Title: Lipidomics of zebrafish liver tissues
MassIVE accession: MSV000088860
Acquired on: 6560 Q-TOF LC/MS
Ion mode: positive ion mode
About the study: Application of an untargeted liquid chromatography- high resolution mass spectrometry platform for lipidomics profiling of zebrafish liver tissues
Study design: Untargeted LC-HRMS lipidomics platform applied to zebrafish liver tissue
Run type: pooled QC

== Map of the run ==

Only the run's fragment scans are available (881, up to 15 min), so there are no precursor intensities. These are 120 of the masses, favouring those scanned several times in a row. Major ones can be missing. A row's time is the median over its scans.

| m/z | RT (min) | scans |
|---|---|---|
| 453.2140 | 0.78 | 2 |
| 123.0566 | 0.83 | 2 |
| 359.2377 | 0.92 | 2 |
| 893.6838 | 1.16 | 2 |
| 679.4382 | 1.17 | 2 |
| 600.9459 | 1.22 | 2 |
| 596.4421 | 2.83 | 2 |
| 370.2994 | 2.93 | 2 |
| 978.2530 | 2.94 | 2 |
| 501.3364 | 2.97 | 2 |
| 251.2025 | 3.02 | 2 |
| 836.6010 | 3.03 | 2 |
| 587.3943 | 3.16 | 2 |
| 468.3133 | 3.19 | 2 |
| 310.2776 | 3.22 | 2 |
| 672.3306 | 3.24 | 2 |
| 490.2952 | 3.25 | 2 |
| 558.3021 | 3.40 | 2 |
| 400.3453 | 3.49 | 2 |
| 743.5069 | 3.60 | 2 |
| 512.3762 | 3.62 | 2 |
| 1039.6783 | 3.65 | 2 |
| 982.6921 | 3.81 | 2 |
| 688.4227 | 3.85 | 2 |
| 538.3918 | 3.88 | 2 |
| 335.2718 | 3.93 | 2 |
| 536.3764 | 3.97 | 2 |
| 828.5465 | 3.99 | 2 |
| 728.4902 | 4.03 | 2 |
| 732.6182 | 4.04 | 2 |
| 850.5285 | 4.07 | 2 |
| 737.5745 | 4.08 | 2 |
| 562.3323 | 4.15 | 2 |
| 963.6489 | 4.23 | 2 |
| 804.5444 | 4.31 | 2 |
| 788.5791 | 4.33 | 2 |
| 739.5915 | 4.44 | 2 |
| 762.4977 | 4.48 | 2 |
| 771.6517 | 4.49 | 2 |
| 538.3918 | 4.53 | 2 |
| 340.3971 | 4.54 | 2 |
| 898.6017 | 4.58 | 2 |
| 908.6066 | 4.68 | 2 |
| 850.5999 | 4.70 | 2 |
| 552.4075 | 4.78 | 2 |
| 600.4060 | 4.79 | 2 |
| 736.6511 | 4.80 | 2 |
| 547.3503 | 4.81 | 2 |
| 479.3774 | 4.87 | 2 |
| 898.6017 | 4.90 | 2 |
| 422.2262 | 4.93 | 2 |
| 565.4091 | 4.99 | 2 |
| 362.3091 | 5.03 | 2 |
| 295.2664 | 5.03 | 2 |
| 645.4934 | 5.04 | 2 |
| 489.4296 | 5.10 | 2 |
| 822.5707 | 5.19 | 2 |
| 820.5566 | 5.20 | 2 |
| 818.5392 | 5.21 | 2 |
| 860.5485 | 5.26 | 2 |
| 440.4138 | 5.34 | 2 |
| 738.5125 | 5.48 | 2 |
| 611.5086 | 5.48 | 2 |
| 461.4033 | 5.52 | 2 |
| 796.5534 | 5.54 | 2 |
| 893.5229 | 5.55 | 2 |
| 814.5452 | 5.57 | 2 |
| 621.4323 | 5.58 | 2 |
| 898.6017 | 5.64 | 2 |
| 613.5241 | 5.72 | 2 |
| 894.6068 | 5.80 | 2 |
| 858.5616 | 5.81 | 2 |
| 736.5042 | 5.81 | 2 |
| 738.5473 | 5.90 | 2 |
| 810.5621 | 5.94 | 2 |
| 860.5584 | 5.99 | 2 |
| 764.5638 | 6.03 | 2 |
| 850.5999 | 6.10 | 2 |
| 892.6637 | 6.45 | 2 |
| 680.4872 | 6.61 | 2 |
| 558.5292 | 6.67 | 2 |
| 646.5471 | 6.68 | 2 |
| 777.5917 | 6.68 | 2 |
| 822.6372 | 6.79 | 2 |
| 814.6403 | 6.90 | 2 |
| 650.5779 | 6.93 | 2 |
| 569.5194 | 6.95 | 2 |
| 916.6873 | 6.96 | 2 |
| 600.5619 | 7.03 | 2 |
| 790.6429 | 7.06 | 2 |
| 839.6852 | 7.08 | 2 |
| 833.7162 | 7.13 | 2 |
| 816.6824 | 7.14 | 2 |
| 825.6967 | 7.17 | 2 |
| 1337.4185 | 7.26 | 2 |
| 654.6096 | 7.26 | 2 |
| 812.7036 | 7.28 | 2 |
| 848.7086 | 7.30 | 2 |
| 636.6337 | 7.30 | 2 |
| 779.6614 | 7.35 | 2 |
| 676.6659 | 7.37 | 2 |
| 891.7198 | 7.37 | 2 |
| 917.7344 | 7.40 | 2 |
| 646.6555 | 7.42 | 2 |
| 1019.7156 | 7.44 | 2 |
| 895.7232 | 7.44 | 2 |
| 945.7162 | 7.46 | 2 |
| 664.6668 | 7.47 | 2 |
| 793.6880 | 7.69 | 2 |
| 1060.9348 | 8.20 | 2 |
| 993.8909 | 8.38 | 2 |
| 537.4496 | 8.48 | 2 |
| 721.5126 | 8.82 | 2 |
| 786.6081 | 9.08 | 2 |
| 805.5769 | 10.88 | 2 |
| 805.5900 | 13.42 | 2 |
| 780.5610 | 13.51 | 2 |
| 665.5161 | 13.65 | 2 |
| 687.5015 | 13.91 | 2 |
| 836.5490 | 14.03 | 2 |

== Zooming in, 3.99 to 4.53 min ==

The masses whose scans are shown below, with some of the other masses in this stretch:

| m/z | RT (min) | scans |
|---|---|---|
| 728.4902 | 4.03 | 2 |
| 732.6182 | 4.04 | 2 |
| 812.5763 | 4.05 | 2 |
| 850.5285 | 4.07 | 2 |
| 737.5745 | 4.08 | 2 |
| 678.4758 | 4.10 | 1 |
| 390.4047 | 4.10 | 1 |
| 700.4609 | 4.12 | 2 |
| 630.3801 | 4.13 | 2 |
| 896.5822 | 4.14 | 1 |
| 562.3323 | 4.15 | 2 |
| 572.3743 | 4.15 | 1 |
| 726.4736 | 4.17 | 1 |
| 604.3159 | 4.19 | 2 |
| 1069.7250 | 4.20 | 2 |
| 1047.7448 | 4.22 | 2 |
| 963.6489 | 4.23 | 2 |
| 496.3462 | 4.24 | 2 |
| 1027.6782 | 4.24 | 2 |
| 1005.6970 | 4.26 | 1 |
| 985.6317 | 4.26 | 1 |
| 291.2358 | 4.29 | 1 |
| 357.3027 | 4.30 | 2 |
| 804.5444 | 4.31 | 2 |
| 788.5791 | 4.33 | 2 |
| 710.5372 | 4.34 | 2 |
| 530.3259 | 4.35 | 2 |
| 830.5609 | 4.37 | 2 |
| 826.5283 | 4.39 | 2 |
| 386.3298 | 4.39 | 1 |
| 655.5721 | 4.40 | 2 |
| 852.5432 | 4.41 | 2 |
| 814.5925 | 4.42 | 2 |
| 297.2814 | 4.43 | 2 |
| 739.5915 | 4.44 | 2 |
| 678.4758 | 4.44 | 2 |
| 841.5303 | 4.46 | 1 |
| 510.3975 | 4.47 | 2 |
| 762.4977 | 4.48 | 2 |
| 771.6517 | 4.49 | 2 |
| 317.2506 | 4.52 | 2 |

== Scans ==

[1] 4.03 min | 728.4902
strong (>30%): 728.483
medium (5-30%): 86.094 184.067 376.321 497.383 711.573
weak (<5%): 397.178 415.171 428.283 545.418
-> Ion formula probably C37H72NNaO9P+. A better scan would help confirm this.

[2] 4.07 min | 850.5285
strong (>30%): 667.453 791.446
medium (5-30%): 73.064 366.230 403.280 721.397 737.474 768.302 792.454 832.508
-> Ion formula probably C44H78NNaO11P+.
Peak assignments: 73.064 C4H9O+ | 403.280 C23H40NaO4+ | 791.446 C41H69NaO11P+ loss of C3H9N | 792.454 C41H70NaO11P+• | 832.508 C44H76NNaO10P+ loss of H2O

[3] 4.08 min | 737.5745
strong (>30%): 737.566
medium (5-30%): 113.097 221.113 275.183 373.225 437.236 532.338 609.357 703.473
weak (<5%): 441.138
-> Ion formula probably C45H78NaO6+. Another ion of the same compound would help confirm this.

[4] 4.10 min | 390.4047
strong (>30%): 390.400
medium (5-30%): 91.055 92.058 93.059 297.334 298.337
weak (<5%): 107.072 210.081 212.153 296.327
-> Ion formula probably C27H50N+. The selected precursor is its M+2 isotope peak.

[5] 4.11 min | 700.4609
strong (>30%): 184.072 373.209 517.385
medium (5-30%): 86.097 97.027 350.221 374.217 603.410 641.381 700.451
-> Mass differences fit C3H9N to 641.381. Low-mass fragments fit 86.097 C5H12N+. No formula scored well. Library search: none.

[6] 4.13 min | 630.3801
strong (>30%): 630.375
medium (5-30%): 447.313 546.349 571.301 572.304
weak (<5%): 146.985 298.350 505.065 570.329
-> Probably PC 22:1;O, C30H58NO9P, as [M+Na]+. A better scan would help confirm this.
Peak assignments: 146.985 C4H4O4P+ | 546.349 C26H54NNaO7P+ loss of C4H4O2 | 571.301 C27H49NaO9P+ loss of C3H9N | 630.375 precursor

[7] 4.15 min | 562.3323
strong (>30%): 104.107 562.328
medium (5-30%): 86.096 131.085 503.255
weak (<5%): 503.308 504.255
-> Tentatively the lipid LPC 18:0 (C26H54NO7P, [M+K]+).
Peak assignments: 86.096 C5H12N+ | 104.107 C5H14NO+ | 131.085 C10H11+ | 503.255 C23H45KO7P+ loss of C3H9N | 562.328 precursor

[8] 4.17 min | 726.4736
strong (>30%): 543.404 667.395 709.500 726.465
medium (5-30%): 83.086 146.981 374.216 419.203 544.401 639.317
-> Mass differences fit C3H9N to 667.395. Low-mass fragments fit 83.086 C6H11+. No formula scored well. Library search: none.

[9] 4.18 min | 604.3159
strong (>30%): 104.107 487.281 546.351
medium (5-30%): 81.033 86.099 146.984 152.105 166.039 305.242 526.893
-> Low-mass fragments fit 104.107 C5H14NO+. Often a marker: 104.107 (choline); isomers are possible. No formula scored well. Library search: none.

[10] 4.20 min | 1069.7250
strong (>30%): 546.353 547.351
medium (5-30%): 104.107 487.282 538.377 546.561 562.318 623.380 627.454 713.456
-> Appears at about the same time as scan 7, and the two masses fit one molecule, C26H54NO7P, as [M+K]+ there and [2M+Na]+ here. That would make the ion C52H108N2NaO14P2+.

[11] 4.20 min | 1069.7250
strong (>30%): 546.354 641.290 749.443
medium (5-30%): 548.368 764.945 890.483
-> Appears at about the same time as scan 7, and the two masses fit one molecule, C26H54NO7P, as [M+K]+ there and [2M+Na]+ here. So this ion is probably C52H108N2NaO14P2+.

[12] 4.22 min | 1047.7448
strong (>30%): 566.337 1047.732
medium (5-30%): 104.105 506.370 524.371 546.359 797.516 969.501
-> Appears at about the same time as scan 7, and together they fit one molecule, C26H54NO7P, as [M+K]+ there and [2M+H]+ here. So this ion is probably C52H109N2O14P2+.

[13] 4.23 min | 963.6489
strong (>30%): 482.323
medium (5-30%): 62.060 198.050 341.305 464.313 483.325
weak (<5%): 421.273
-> Ion formula C46H97N2O14P2+; adduct and structure open.
Peak assignments: 62.060 C2H8NO+

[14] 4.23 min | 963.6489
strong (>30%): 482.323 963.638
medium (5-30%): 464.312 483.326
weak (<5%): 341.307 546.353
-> Ion formula C46H97N2O14P2+; adduct and structure open.
Peak assignments: 464.312 C23H47NO6P+ | 963.638 precursor

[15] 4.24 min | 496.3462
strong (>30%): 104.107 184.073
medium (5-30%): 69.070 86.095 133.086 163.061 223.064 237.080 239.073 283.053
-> Level 3: LPC 16:0 | C24H50NO7P | [M+H]+.
Peak assignments: 69.070 C5H9+ | 86.095 C5H12N+ | 104.107 C5H14NO+ | 184.073 C5H15NO4P+

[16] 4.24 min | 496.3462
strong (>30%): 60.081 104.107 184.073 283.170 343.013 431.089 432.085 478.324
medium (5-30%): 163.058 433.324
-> [M+H]+ of LPC 16:0, C24H50NO7P (rule-based lipid annotation). The spectrum gives chain length, not branching or attachment site.
Peak assignments: 60.081 C3H10N+ | 104.107 C5H14NO+ | 184.073 C5H15NO4P+

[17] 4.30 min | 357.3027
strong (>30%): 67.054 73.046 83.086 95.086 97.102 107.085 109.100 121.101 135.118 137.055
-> Tentative: MG 18:1 (C21H40O4, [M+H]+). Double-bond position and branching are not determined.
Peak assignments: 83.086 C6H11+ | 95.086 C7H11+ | 107.085 C8H11+ | 121.101 C9H13+ | 135.118 C10H15+

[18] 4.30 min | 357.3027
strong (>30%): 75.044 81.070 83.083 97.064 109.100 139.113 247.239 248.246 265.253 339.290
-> Ion formula C21H41O4+; adduct and structure open. A better scan would help confirm this.

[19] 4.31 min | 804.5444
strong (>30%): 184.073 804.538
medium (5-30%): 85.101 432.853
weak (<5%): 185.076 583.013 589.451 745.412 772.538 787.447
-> Tentatively CCCCCCCCCCCCCC(=O)OCC(COP(=O)([O-])OCC[N+](C)(C)C)OC(=O)CCCC=CCC1C(O)CC(O)C1C=CC(O)CCCCC or a related isomer (C42H78NO11P, [M+H]+). A better scan would help confirm this.
Peak assignments: 85.101 C6H13+ | 184.073 C5H15NO4P+ | 804.538 precursor

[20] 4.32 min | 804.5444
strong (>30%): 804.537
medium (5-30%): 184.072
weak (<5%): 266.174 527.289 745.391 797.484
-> Tentatively CCCCC=CCCCCCCCC(=O)OC(COC(=O)CCCCCCC1C(O)CC(O)C1C=CC(O)CCCCC)COP(=O)([O-])OCC[N+](C)(C)C or a related isomer (C42H78NO11P, [M+H]+).
Peak assignments: 184.072 C5H15NO4P+ | 266.174 C15H24NO3+ | 804.537 precursor

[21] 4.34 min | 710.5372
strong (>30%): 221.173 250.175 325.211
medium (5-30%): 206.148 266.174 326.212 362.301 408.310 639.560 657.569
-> Formula candidates: C39H72N3O8+, score 0.09. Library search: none.

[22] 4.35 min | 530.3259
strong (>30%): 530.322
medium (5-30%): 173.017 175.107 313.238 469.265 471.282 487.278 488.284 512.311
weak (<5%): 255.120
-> Tentatively the lipid LPE 20:1 (C25H50NO7P, [M+Na]+).
Peak assignments: 313.238 C18H33O4+ | 469.265 C23H43NaO6P+ loss of C2H7NO | 471.282 C23H45NaO6P+ loss of C2H5NO | 487.278 C23H45NaO7P+ loss of C2H5N | 512.311 C25H48NNaO6P+ loss of H2O | 530.322 precursor

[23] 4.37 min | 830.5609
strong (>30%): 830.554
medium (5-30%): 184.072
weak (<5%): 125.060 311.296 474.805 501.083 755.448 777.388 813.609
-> Ion formula probably C44H81NO11P+.
Peak assignments: 125.060 C7H9O2+ | 184.072 C5H15NO4P+ | 311.296 C20H39O2+ | 830.554 precursor
Candidates, with the chance of each: CCCCCC=CCC1C(O)CC(=O)C1CC1OC1CCCC(=O)OC(COC(=O)CCCCCCCCCCCCCCC)COP(=O)([O-])OCC[N+](C)(C)C as [M+H]+: 14% | CCCCCC=CCC1C(O)CC(=O)C1CC1OC1CCCC(=O)OC(COC(=O)CCCCCCCCCCCCCCC)COP(=O)(O)OCC[N+](C)(C)C as [M]+: 8% | p-isopge2-pc, CCCCCCCCCCCCCCCC(=O)OCC(COP(=O)(O)OCC[N+](C)(C)C)OC(=O)CCCC=CCC1C(=O)CC(O)C1C=CC(O)CCCCC as [M]+: 6% | p-isopge2-pc, CCCCCCCCCCCCCCCC(=O)OCC(COP(=O)([O-])OCC[N+](C)(C)C)OC(=O)CCCC=CCC1C(=O)CC(O)C1C=CC(O)CCCCC as [M+H]+: 5% | CCCCCCCCCCCCCCCC(=O)OCC(COP(=O)([O-])OCC[N+](C)(C)C)OC(=O)CCCC=CCC1C2CC(OO2)C1C=CC(O)CCCCC as [M+H]+: 4% | something else: 63%

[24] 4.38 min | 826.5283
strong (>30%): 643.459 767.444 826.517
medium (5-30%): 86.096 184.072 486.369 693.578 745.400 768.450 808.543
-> Appears at about the same time as scan 19, and together they fit one molecule, C42H78NO11P, as [M+H]+ there and [M+Na]+ here. The ion is then C42H78NNaO11P+.
Peak assignments: 86.096 C5H12N+ | 767.444 C39H69NaO11P+ loss of C3H9N | 768.450 C39H70NaO11P+• | 826.517 precursor

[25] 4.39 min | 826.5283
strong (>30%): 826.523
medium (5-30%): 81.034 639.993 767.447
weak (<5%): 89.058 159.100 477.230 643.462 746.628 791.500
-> Comes out with scan 19, and the two masses fit one molecule, C42H78NO11P, as [M+H]+ there and [M+Na]+ here. That would make the ion C42H78NNaO11P+.

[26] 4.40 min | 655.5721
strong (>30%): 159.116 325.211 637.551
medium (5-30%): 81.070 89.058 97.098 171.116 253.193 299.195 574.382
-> Ion formula probably C43H75O4+.

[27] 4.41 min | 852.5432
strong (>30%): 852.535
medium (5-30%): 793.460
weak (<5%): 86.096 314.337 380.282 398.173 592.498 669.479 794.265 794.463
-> C44H80NNaO11P+; most likely C44H80NO11P as [M+Na]+. No structure assigned. Likely class: Glycerophospholipids.
Peak assignments: 86.096 C5H12N+ | 793.460 C41H71NaO11P+ loss of C3H9N | 852.535 precursor
Candidates for C44H80NO11P [M+Na]+, with the chance of each: CCCCCCCCCCCCCCCC(=O)OCC(COP(=O)([O-])OCC[N+](C)(C)C)OC(=O)CCCC=CCC(C(C)=O)C(C=O)C=CC(O)CCCCC: 14% | p-isopge2-pc, CCCCCCCCCCCCCCCC(=O)OCC(COP(=O)([O-])OCC[N+](C)(C)C)OC(=O)CCCC=CCC1C(=O)CC(O)C1C=CC(O)CCCCC: 8% | CCCCCC=CCC(O)C(O)CCCCCCCC(=O)OC(COC(=O)CCCCCCCCc1oc(CCC)c(C)c1C)COP(=O)([O-])OCC[N+](C)(C)C: 8% | CCCCCCC=CCCCCCCCC(=O)OCC(COP(=O)([O-])OCC[N+](C)(C)C)OC(=O)CCCC=CCC1C(O)CC(O)C1C=CC(O)CCCCC: 7% | something else: 63%

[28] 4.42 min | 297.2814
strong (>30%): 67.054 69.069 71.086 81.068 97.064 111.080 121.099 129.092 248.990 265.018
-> Tentatively the lipid FA 18:1 methyl ester (C19H36O2, [M+H]+).
Peak assignments: 67.054 C5H7+ | 69.069 C5H9+ | 71.086 C5H11+ | 97.064 C6H9O+ | 111.080 C7H11O+ loss of C12H26O | 129.092 C7H13O2+ loss of C12H24

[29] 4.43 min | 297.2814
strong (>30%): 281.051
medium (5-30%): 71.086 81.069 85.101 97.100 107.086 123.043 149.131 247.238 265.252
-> Ion formula probably C19H37O2+. Some main peaks are unassigned, so the spectrum may be mixed.

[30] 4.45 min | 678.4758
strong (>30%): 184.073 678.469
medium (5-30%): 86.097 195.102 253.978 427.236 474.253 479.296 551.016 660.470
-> Ion formula probably C35H69NO9P+. A better scan would help confirm this.

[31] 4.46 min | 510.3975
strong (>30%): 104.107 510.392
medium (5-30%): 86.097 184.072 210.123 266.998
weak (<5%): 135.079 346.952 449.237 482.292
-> C26H57NO6P+; most likely C26H56NO6P as [M+H]+. No structure assigned.
Peak assignments: 86.097 C5H12N+ | 104.107 C5H14NO+ | 135.079 C9H11O+ | 510.392 precursor

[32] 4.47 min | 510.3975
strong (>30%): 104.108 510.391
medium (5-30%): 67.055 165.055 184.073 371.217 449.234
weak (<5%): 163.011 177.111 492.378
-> Tentatively the lipid LPC O-18:0 (C26H56NO6P, [M+H]+).
Peak assignments: 67.055 C5H7+ | 104.108 C5H14NO+ | 165.055 C9H9O3+ | 184.073 C5H15NO4P+ | 492.378 C26H55NO5P+ loss of H2O | 510.391 precursor

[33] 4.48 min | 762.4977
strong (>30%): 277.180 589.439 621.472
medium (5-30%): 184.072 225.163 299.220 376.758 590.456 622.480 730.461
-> Ion formula probably C39H73NO11P+.
Peak assignments: 184.072 C5H15NO4P+ | 225.163 C17H21+ | 277.180 C17H25O3+ | 299.220 C17H31O4+ | 589.439 C36H62O4P+ | 590.456 C32H65NO6P+ loss of C7H8O5 | 621.472 C37H65O7+ loss of C2H8NO4P | 622.480 C33H69NO7P+ loss of C6H4O4 | 730.461 C38H69NO10P+ loss of CH4O

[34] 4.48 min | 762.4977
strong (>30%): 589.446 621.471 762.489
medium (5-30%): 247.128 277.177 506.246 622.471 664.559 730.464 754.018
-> Ion formula probably C39H73NO11P+.
Peak assignments: 589.446 C36H61O6+ | 621.471 C37H65O7+ loss of C2H8NO4P | 730.464 C38H69NO10P+ loss of CH4O | 762.489 precursor

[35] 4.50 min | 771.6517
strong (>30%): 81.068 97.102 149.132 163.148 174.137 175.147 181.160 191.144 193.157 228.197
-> Low-mass fragments fit 163.148 C12H19+, 149.132 C11H17+, 97.102 C7H13+. No formula scored well. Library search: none.

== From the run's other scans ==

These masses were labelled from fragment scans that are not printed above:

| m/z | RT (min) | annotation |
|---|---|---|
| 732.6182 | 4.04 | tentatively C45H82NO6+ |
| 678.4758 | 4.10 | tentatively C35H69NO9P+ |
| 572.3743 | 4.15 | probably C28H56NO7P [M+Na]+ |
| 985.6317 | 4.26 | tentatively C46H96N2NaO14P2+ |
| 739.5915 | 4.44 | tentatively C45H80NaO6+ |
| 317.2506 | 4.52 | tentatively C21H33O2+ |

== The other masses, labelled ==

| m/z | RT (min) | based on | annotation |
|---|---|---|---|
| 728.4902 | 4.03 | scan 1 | tentatively C37H72NNaO9P+ |
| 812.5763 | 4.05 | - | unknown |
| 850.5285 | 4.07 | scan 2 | tentatively C44H78NNaO11P+ |
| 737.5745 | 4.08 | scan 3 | tentatively C45H78NaO6+ |
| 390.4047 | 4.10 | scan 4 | perhaps an isotope peak of C27H50N+ |
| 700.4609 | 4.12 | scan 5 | unknown |
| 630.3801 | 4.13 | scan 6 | likely PC 22:1;O, C30H58NO9P [M+Na]+ |
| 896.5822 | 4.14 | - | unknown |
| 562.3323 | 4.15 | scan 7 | tentatively LPC 18:0, C26H54NO7P [M+K]+ |
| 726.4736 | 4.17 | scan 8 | unknown |
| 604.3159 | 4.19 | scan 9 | unknown |
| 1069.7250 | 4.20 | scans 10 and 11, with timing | probably [2M+Na]+ of the molecule that gives 562.3323 (tentatively LPC 18:0) |
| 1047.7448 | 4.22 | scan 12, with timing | probably [2M+H]+ of the molecule that gives 562.3323 (tentatively LPC 18:0) |
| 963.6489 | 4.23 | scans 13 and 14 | C46H97N2O14P2+ |
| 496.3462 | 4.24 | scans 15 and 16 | LPC 16:0, C24H50NO7P [M+H]+ |
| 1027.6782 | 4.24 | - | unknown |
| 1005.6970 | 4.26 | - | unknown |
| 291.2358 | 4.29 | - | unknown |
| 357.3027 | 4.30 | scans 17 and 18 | tentatively MG 18:1 or an isomer, C21H40O4 [M+H]+ |
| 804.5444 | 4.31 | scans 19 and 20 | tentatively CCCCCCCCCCCCCC(=O)OCC(COP(=O)([O-])OCC[N+](C)(C)C)OC(=O)CCCC=CCC1C(O)CC(O)C1C=CC(O)CCCCC or an isomer, C42H78NO11P [M+H]+ |
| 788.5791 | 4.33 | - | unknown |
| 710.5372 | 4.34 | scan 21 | unknown |
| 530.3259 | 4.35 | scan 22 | tentatively LPE 20:1, C25H50NO7P [M+Na]+ |
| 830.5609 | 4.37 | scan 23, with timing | probably [M+H]+ of the molecule that gives 852.5432 (C44H80NO11P) |
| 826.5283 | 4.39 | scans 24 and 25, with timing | probably [M+Na]+ of the molecule that gives 804.5444 (C42H78NO11P) |
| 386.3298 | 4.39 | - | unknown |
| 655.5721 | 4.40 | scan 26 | tentatively C43H75O4+ |
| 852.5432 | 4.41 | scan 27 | probably C44H80NO11P [M+Na]+ |
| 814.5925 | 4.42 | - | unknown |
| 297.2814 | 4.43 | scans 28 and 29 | tentatively FA 18:1 methyl ester, C19H36O2 [M+H]+ |
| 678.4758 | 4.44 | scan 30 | tentatively C35H69NO9P+ |
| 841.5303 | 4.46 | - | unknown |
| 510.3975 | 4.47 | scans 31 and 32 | tentatively LPC O-18:0, C26H56NO6P [M+H]+ |
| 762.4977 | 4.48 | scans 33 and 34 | tentatively C39H73NO11P+ |
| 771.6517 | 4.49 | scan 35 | unknown |

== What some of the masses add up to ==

- At 4.15 min, 3 masses probably come from one molecule, tentatively LPC 18:0 (C26H54NO7P): 562.3323 [M+K]+, 1047.7448 [2M+H]+ and 1069.7250 [2M+Na]+.
- At 4.31 min, 2 masses probably come from one molecule, tentatively CCCCCCCCCCCCCC(=O)OCC(COP(=O)([O-])OCC[N+](C)(C)C)OC(=O)CCCC=CCC1C(O)CC(O)C1C=CC(O)CCCCC or an isomer (C42H78NO11P): 804.5444 [M+H]+ and 826.5283 [M+Na]+.
- At 4.41 min, 2 masses probably come from one molecule, C44H80NO11P: 852.5432 [M+Na]+ and 830.5609 [M+H]+.